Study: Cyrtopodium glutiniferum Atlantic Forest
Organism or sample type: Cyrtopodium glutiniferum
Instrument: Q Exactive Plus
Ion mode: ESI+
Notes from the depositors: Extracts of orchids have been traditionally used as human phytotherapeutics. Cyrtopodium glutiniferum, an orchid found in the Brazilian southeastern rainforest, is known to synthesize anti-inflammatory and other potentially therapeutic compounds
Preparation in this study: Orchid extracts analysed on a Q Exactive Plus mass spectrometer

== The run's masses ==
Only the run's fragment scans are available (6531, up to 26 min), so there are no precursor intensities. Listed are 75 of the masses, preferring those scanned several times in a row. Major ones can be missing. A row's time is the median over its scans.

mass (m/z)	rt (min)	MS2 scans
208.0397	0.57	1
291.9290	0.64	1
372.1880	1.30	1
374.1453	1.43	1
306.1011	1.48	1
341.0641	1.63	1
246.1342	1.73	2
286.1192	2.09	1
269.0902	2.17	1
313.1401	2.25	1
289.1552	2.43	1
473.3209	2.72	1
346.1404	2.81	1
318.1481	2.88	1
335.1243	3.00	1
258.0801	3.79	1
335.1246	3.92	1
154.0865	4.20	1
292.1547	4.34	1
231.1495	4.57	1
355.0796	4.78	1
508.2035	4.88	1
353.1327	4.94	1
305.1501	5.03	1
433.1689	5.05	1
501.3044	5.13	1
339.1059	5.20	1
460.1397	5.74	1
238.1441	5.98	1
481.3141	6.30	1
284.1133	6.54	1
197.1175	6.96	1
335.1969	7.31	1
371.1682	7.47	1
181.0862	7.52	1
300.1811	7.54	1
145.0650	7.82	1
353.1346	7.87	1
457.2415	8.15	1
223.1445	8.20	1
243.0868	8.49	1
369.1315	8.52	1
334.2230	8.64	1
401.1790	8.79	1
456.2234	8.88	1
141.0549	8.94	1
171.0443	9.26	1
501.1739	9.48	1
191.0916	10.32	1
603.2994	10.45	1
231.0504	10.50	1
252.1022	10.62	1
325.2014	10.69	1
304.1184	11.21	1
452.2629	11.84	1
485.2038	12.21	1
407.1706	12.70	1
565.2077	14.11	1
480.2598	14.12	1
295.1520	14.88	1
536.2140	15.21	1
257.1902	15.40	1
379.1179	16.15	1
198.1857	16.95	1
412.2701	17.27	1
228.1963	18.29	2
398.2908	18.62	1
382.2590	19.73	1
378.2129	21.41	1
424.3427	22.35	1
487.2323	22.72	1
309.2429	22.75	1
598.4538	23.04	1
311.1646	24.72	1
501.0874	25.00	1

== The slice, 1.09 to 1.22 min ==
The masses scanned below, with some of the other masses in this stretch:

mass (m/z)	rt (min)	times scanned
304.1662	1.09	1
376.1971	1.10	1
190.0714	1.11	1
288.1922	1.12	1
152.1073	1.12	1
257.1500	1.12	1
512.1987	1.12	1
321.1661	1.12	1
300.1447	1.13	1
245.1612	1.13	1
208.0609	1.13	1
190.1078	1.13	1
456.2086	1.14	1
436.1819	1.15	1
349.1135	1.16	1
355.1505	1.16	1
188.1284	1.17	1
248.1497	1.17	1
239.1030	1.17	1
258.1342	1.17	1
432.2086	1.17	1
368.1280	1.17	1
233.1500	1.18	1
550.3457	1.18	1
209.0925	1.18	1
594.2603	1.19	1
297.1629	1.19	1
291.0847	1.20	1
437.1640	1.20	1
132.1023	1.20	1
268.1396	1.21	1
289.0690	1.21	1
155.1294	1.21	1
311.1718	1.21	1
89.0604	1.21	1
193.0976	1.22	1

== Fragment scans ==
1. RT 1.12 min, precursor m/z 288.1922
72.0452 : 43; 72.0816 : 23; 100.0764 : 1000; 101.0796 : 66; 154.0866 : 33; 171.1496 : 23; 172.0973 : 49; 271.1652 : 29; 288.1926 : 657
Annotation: The ion is C13H26N3O4+. Estimated probability 1.00.
Annotated peaks:
- 288.1926 precursor
- 172.0973 C8H14NO3+ loss of C5H12N2O
- 100.0764 C5H10NO+ loss of C8H16N2O3
- 72.0452 C3H6NO+

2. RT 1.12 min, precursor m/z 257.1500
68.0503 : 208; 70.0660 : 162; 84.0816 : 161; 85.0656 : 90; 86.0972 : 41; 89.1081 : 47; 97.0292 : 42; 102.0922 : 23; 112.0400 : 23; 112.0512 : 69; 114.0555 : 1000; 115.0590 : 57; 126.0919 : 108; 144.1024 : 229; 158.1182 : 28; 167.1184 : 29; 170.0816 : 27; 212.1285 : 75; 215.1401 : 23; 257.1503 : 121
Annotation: Best ion formula, uncertain: C12H21N2O4+. Estimated probability 0.79.
Annotated peaks:
- 257.1503 precursor
- 212.1285 C11H18NO3+ loss of CH3NO
- 144.1024 C7H14NO2+ loss of C5H7NO2
- 126.0919 C7H12NO+ loss of C5H9NO3
- 114.0555 C5H8NO2+ loss of C7H13NO2
- 97.0292 C5H5O2+ loss of C7H16N2O2
- 89.1081 C4H13N2+ loss of C8H8O4
- 86.0972 C5H12N+ loss of C7H9NO4
- 85.0656 C5H9O+ loss of C7H12N2O3
- 84.0816 C5H10N+ loss of C7H11NO4
- 70.0660 C4H8N+ loss of C8H13NO4
- 68.0503 C4H6N+ loss of C8H15NO4

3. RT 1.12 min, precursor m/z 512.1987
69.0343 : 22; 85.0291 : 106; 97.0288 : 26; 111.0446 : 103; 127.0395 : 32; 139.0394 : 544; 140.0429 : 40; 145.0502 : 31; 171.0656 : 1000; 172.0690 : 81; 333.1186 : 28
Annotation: Ion C20H34NO14+, likely [M+NH4]+ of C20H30O14; structure open. Estimated probability 0.99.
Annotated peaks:
- 171.0656 C8H11O4+
- 139.0394 C7H7O3+
- 111.0446 C6H7O2+
- 85.0291 C4H5O2+

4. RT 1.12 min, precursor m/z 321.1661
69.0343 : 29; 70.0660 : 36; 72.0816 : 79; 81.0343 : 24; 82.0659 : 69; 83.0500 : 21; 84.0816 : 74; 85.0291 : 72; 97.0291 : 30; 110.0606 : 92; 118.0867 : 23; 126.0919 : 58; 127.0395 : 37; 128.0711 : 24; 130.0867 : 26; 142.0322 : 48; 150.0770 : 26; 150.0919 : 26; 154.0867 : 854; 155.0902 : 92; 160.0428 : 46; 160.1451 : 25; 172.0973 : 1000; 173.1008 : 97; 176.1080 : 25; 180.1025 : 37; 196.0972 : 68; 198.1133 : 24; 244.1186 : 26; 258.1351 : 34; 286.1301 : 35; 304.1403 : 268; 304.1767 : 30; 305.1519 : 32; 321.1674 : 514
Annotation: The ion is C13H25N2O7+. Estimated probability 0.98.
Annotated peaks:
- 321.1674 precursor
- 304.1403 C13H22NO7+ loss of NH3
- 196.0972 C10H14NO3+
- 172.0973 C8H14NO3+ loss of C5H11NO4
- 154.0867 C8H12NO2+ loss of C5H13NO5
- 126.0919 C7H12NO+ loss of C6H13NO6
- 110.0606 C6H8NO+
- 85.0291 C4H5O2+
- 84.0816 C5H10N+
- 82.0659 C5H8N+
- 72.0816 C4H10N+

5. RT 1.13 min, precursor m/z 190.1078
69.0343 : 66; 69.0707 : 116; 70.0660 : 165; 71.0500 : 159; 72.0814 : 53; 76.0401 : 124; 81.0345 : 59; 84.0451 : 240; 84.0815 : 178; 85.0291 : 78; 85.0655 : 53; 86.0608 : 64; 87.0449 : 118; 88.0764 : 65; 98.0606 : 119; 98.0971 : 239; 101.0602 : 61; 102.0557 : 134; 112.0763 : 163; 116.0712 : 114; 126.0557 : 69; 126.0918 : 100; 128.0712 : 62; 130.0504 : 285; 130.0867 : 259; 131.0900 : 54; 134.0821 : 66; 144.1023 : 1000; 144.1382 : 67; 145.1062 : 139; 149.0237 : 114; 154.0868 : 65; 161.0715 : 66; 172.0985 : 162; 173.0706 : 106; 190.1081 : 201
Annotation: The ion is C8H16NO4+. Estimated probability 1.00.
Annotated peaks:
- 190.1081 precursor
- 172.0985 C8H14NO3+ loss of H2O
- 154.0868 C8H12NO2+ loss of 2 H2O
- 144.1023 C7H14NO2+ loss of CH2O2
- 134.0821 C5H12NO3+ loss of C3H4O
- 130.0867 C6H12NO2+ loss of C2H4O2
- 130.0504 C5H8NO3+ loss of C3H8O
- 128.0712 C6H10NO2+ loss of C2H6O2
- 126.0918 C7H12NO+ loss of CH2O2 + H2O
- 126.0557 C6H8NO2+
- 116.0712 C5H10NO2+ loss of C3H6O2
- 112.0763 C6H10NO+ loss of C2H6O3
- 102.0557 C4H8NO2+ loss of C4H8O2
- 101.0602 C5H9O2+ loss of C3H7NO2
- 98.0971 C6H12N+ loss of C2H4O4
- 98.0606 C5H8NO+ loss of C3H8O3
- 88.0764 C4H10NO+ loss of C4H6O3
- 87.0449 C4H7O2+ loss of C4H9NO2
- 86.0608 C4H8NO+ loss of C4H8O3
- 85.0655 C5H9O+ loss of C3H7NO3
- 85.0291 C4H5O2+ loss of C4H11NO2
- 84.0815 C5H10N+ loss of C3H6O4
- 84.0451 C4H6NO+ loss of C4H10O3
- 81.0345 C5H5O+
- 76.0401 C2H6NO2+ loss of C6H10O2
- 72.0814 C4H10N+ loss of C4H6O4
- 71.0500 C4H7O+ loss of C4H9NO3
- 70.0660 C4H8N+ loss of C4H8O4
- 69.0707 C5H9+ loss of C3H7NO4
- 69.0343 C4H5O+ loss of C4H11NO3

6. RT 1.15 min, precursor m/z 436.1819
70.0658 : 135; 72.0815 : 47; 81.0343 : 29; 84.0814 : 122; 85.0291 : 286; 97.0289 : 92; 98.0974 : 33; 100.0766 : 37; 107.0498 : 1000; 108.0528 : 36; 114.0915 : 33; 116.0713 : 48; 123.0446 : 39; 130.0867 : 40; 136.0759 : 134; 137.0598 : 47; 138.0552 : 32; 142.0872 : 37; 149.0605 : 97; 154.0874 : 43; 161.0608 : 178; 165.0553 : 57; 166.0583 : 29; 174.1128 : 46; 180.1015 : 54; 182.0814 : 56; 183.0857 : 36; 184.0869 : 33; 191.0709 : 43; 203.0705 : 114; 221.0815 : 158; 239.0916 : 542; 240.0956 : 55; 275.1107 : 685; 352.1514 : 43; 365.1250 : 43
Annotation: Ion C18H30NO11+, likely [M+NH4]+ of C18H26O11; structure open. Estimated probability 0.95.
Annotated peaks:
- 365.1250 C18H21O8+
- 221.0815 C12H13O4+
- 203.0705 C12H11O3+
- 191.0709 C11H11O3+
- 182.0814 C9H12NO3+
- 174.1128 C8H16NO3+
- 165.0553 C9H9O3+
- 161.0608 C10H9O2+
- 154.0874 C8H12NO2+
- 149.0605 C9H9O2+
- 137.0598 C8H9O2+
- 107.0498 C7H7O+
- 97.0289 C5H5O2+
- 85.0291 C4H5O2+

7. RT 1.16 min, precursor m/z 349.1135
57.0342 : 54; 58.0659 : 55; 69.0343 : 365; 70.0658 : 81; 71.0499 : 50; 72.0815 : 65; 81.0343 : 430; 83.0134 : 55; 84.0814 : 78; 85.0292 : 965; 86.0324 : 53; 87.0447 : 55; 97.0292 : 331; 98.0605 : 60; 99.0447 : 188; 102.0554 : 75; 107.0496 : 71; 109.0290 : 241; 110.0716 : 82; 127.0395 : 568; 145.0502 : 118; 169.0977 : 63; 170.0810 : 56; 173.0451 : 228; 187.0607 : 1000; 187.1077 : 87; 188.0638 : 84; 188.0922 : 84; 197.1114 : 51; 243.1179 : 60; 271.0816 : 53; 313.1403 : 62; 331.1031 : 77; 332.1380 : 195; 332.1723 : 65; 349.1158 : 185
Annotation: The ion is C14H21O10+. Estimated probability 0.99.
Annotated peaks:
- 349.1158 precursor
- 331.1031 C14H19O9+ loss of H2O
- 271.0816 C12H15O7+ loss of C2H6O3
- 187.0607 C8H11O5+ loss of C6H10O5
- 173.0451 C7H9O5+ loss of C7H12O5
- 145.0502 C6H9O4+
- 127.0395 C6H7O3+
- 109.0290 C6H5O2+
- 107.0496 C7H7O+
- 99.0447 C5H7O2+
- 97.0292 C5H5O2+
- 87.0447 C4H7O2+
- 85.0292 C4H5O2+
- 83.0134 C4H3O2+
- 81.0343 C5H5O+
- 71.0499 C4H7O+
- 69.0343 C4H5O+
- 57.0342 C3H5O+

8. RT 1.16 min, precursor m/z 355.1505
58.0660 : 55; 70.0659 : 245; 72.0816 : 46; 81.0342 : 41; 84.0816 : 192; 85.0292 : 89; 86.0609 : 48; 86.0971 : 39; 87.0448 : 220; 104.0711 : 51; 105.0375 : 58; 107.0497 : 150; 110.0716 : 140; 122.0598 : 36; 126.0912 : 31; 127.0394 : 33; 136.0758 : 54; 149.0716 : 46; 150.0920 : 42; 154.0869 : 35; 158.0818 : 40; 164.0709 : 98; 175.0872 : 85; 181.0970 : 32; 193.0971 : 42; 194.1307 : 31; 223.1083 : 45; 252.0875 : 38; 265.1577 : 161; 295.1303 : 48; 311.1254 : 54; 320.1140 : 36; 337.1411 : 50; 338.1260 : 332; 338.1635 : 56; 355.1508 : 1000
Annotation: Best ion formula, uncertain: C16H23N2O7+. Estimated probability 0.70.
Annotated peaks:
- 355.1508 precursor
- 338.1260 C16H20NO7+ loss of NH3
- 337.1411 C16H21N2O6+ loss of H2O
- 320.1140 C16H18NO6+ loss of H2O + NH3
- 311.1254 C14H19N2O6+ loss of C2H4O
- 295.1303 C14H19N2O5+ loss of C2H4O2
- 252.0875 C12H14NO5+ loss of C4H9NO2
- 223.1083 C11H15N2O3+ loss of C5H8O4
- 175.0872 C10H11N2O+ loss of C6H12O6
- 164.0709 C9H10NO2+ loss of C7H13NO5
- 158.0818 C7H12NO3+ loss of C9H11NO4
- 154.0869 C8H12NO2+
- 150.0920 C9H12NO+
- 149.0716 C8H9N2O+
- 136.0758 C8H10NO+
- 127.0394 C6H7O3+
- 126.0912 C7H12NO+
- 122.0598 C7H8NO+
- 107.0497 C7H7O+
- 104.0711 C4H10NO2+
- 87.0448 C4H7O2+
- 86.0971 C5H12N+
- 86.0609 C4H8NO+
- 85.0292 C4H5O2+
- 84.0816 C5H10N+
- 81.0342 C5H5O+
- 72.0816 C4H10N+
- 70.0659 C4H8N+
- 58.0660 C3H8N+

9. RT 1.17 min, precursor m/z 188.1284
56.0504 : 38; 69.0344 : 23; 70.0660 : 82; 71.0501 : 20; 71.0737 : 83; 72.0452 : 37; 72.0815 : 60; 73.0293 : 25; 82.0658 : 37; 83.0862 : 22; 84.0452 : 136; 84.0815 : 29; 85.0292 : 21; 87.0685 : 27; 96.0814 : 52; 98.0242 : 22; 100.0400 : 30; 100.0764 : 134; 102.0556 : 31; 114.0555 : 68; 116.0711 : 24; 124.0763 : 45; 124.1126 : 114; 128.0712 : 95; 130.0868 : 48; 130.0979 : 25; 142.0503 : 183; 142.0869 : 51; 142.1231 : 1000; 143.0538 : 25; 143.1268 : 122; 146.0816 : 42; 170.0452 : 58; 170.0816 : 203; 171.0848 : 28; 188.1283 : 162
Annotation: Ion C9H18NO3+, likely [M+H]+ of C9H17NO3; structure open. Estimated probability 0.93.
Annotated peaks:
- 188.1283 precursor
- 146.0816 C6H12NO3+ loss of C3H6
- 142.1231 C8H16NO+ loss of CH2O2
- 142.0869 C7H12NO2+ loss of C2H6O
- 130.0868 C6H12NO2+ loss of C3H6O
- 128.0712 C6H10NO2+ loss of C3H8O
- 124.1126 C8H14N+ loss of CH2O2 + H2O
- 124.0763 C7H10NO+
- 114.0555 C5H8NO2+ loss of C4H10O
- 100.0764 C5H10NO+ loss of C4H8O2
- 96.0814 C6H10N+ loss of C3H8O3
- 84.0452 C4H6NO+ loss of C5H12O2
- 72.0815 C4H10N+ loss of C5H8O3
- 70.0660 C4H8N+ loss of C5H10O3
Ranked candidates for C9H17NO3 [M+H]+:
- CC(=O)C(C)NC(C(=O)O)C(C)C (in silico) (15%)
- CCC(=O)CNC(C(=O)O)C(C)C (in silico) (5%)
- other (80%)

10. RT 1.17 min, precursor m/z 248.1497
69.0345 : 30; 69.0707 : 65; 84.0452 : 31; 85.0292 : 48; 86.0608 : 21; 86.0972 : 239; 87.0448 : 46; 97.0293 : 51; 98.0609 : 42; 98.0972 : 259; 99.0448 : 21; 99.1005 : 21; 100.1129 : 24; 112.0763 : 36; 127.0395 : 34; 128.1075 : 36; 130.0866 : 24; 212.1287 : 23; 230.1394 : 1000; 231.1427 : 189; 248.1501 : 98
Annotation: Ion C11H22NO5+, likely [M+H]+ of C11H21NO5; structure open. Estimated probability 0.95.
Annotated peaks:
- 248.1501 precursor
- 230.1394 C11H20NO4+ loss of H2O
- 98.0972 C6H12N+ loss of C5H10O5
- 98.0609 C5H8NO+ loss of C6H14O4
- 97.0293 C5H5O2+
- 87.0448 C4H7O2+ loss of C7H15NO3
- 86.0972 C5H12N+ loss of C6H10O5
- 85.0292 C4H5O2+ loss of C7H17NO3
- 69.0707 C5H9+ loss of C6H13NO5
Ranked candidates for C11H21NO5 [M+H]+:
- OCC1OC(O)(CN2CCCCC2)C(O)C1O (12%)
- 2-(hydroxymethyl)-6-piperidin-1-yloxane-3,4,5-triol, OCC1OC(N2CCCCC2)C(O)C(O)C1O (5%)
- other (83%)

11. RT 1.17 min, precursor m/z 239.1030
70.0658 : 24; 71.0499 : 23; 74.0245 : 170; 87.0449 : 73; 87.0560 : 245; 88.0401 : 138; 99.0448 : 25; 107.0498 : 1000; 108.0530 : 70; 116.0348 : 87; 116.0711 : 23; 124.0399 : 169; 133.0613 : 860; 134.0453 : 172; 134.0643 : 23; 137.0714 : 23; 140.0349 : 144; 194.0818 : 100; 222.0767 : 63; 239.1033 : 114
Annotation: C11H14N2O4, [M+H]+: OC(=O)C(CC(N)=O)NCc1ccccc1O or an isomer (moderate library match).
Annotated peaks:
- 239.1033 precursor
- 133.0613 C4H9N2O3+ loss of C7H6O
- 116.0348 C4H6NO3+ loss of C7H9NO
- 107.0498 C7H7O+ loss of C4H8N2O3
- 88.0401 C3H6NO2+ loss of C8H9NO2
- 87.0560 C3H7N2O+ loss of C8H8O3
- 74.0245 C2H4NO2+ loss of C9H11NO2

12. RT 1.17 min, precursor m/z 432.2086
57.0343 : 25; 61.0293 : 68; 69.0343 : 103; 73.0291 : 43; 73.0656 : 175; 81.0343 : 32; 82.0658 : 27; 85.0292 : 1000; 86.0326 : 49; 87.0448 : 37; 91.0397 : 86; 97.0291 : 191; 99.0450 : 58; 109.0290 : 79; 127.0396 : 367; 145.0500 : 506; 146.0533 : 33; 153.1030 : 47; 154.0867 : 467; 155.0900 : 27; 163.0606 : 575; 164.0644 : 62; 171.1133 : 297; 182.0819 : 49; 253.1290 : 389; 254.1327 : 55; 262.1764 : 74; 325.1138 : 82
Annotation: The ion is C16H34NO12+. Estimated probability 0.99.
Annotated peaks:
- 253.1290 C10H21O7+ loss of C6H13NO5
- 182.0819 C9H12NO3+
- 163.0606 C6H11O5+
- 154.0867 C8H12NO2+
- 145.0500 C6H9O4+
- 127.0396 C6H7O3+
- 109.0290 C6H5O2+
- 99.0450 C5H7O2+
- 97.0291 C5H5O2+
- 91.0397 C3H7O3+
- 85.0292 C4H5O2+
- 73.0656 C4H9O+
- 73.0291 C3H5O2+
- 69.0343 C4H5O+
- 61.0293 C2H5O2+

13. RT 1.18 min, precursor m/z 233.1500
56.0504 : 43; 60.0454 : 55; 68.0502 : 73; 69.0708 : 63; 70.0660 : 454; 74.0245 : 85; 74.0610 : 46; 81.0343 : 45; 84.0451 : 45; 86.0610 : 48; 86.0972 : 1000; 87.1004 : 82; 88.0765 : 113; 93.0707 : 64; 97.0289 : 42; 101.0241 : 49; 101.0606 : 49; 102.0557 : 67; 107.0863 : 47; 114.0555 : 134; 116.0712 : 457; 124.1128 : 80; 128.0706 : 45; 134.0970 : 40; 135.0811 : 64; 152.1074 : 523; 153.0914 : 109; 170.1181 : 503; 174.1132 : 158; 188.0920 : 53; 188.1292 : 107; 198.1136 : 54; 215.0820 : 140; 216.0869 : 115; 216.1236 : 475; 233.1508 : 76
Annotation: The ion is C10H21N2O4+. Estimated probability 1.00.
Annotated peaks:
- 233.1508 precursor
- 216.1236 C10H18NO4+ loss of NH3
- 198.1136 C10H16NO3+ loss of H2O + NH3
- 188.1292 C9H18NO3+ loss of CH3NO
- 188.0920 C8H14NO4+ loss of C2H7N
- 174.1132 C8H16NO3+ loss of C2H5NO
- 170.1181 C9H16NO2+ loss of CH5NO2
- 153.0914 C9H13O2+
- 152.1074 C9H14NO+
- 135.0811 C9H11O+
- 128.0706 C6H10NO2+ loss of C4H11NO2
- 124.1128 C8H14N+ loss of C2H7NO4
- 116.0712 C5H10NO2+ loss of C5H11NO2
- 114.0555 C5H8NO2+ loss of C5H13NO2
- 107.0863 C8H11+
- 102.0557 C4H8NO2+ loss of C6H13NO2
- 101.0606 C5H9O2+ loss of C5H12N2O2
- 101.0241 C4H5O3+ loss of C6H16N2O
- 97.0289 C5H5O2+
- 93.0707 C7H9+
- 88.0765 C4H10NO+ loss of C6H11NO3
- 86.0972 C5H12N+ loss of C5H9NO4
- 86.0610 C4H8NO+ loss of C6H13NO3
- 84.0451 C4H6NO+ loss of C6H15NO3
- 81.0343 C5H5O+
- 74.0610 C3H8NO+ loss of C7H13NO3
- 74.0245 C2H4NO2+ loss of C8H17NO2
- 70.0660 C4H8N+ loss of C6H13NO4
- 69.0708 C5H9+ loss of C5H12N2O4
- 68.0502 C4H6N+ loss of C6H15NO4
- 60.0454 C2H6NO+ loss of C8H15NO3
- 56.0504 C3H6N+ loss of C7H15NO4

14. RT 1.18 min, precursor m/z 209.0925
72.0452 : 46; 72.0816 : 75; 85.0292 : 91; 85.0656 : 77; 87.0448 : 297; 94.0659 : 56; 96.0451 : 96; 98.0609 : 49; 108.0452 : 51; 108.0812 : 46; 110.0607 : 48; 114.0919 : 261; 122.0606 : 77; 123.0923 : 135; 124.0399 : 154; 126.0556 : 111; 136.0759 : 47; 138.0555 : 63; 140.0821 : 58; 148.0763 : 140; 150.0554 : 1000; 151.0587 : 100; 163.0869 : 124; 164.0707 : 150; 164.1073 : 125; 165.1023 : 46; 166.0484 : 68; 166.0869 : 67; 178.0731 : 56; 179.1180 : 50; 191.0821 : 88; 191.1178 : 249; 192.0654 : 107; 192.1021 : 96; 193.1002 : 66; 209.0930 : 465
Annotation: The ion is C10H13N2O3+. Estimated probability 0.99.
Annotated peaks:
- 209.0930 precursor
- 191.0821 C10H11N2O2+ loss of H2O
- 166.0869 C9H12NO2+ loss of HNCO
- 165.1023 C9H13N2O+ loss of CO2
- 164.0707 C9H10NO2+ loss of CH3NO
- 163.0869 C9H11N2O+ loss of CH2O2
- 150.0554 C8H8NO2+ loss of C2H5NO
- 148.0763 C9H10NO+ loss of CH3NO2
- 138.0555 C7H8NO2+ loss of C3H5NO
- 136.0759 C8H10NO+ loss of C2H3NO2
- 126.0556 C6H8NO2+ loss of C4H5NO
- 124.0399 C6H6NO2+ loss of C4H7NO
- 123.0923 C7H11N2+ loss of C3H2O3
- 122.0606 C7H8NO+ loss of C3H5NO2
- 110.0607 C6H8NO+ loss of C4H5NO2
- 108.0812 C7H10N+ loss of C3H3NO3
- 108.0452 C6H6NO+ loss of C4H7NO2
- 98.0609 C5H8NO+ loss of C5H5NO2
- 96.0451 C5H6NO+ loss of C5H7NO2
- 94.0659 C6H8N+ loss of C4H5NO3
- 87.0448 C4H7O2+ loss of C6H6N2O
- 85.0656 C5H9O+ loss of C5H4N2O2
- 85.0292 C4H5O2+ loss of C6H8N2O
- 72.0816 C4H10N+ loss of C6H3NO3
- 72.0452 C3H6NO+ loss of C7H7NO2

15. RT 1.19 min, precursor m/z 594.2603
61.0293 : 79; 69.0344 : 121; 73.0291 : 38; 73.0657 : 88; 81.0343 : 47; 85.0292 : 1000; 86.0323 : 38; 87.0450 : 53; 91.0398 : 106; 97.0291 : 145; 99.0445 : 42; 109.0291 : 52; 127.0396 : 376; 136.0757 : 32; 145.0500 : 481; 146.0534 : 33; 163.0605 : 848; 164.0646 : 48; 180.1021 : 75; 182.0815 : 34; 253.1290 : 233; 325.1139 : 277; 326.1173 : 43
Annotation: Ion C22H44NO17+, likely [M+NH4]+ of C22H40O17; structure open. Estimated probability 0.99.
Annotated peaks:
- 325.1139 C12H21O10+
- 253.1290 C10H21O7+
- 180.1021 C10H14NO2+
- 163.0605 C6H11O5+
- 145.0500 C6H9O4+
- 127.0396 C6H7O3+
- 109.0291 C6H5O2+
- 99.0445 C5H7O2+
- 97.0291 C5H5O2+
- 91.0398 C3H7O3+
- 87.0450 C4H7O2+
- 85.0292 C4H5O2+
- 81.0343 C5H5O+
- 73.0657 C4H9O+
- 69.0344 C4H5O+
- 61.0293 C2H5O2+

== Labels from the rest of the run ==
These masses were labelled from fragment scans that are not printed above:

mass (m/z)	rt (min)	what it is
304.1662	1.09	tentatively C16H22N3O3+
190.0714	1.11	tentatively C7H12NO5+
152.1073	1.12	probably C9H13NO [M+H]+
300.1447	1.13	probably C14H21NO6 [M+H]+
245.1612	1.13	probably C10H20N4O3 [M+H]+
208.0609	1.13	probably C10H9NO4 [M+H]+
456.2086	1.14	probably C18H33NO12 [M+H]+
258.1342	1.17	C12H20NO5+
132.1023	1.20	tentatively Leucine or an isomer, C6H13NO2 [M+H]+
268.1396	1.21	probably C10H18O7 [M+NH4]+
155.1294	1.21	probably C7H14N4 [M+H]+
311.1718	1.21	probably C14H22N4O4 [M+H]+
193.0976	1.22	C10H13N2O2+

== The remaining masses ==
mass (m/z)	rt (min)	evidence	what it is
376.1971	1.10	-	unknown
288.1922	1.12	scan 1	C13H26N3O4+
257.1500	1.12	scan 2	tentatively C12H21N2O4+
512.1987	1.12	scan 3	probably C20H30O14 [M+NH4]+
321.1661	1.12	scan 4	C13H25N2O7+
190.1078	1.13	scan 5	C8H16NO4+
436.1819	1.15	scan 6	probably C18H26O11 [M+NH4]+
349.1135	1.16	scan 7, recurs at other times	C14H21O10+ (perhaps background, or a peak's tail)
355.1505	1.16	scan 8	tentatively C16H23N2O7+
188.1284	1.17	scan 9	probably C9H17NO3 [M+H]+
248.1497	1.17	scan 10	probably C11H21NO5 [M+H]+
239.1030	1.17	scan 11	tentatively NC(=O)CC(NCc1ccccc1O)C(=O)O or an isomer, C11H14N2O4 [M+H]+
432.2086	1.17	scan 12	C16H34NO12+
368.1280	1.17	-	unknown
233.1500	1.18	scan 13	C10H21N2O4+
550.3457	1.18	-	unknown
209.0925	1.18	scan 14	C10H13N2O3+
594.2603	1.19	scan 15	probably C22H40O17 [M+NH4]+
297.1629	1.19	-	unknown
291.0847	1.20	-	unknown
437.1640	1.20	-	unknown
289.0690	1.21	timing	probably [M+K]+ of the molecule that gives 268.1396 (C10H18O7)
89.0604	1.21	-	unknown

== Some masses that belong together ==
- At 1.21 min, 2 masses probably come from one molecule, C10H18O7: 268.1396 [M+NH4]+ and 289.0690 [M+K]+.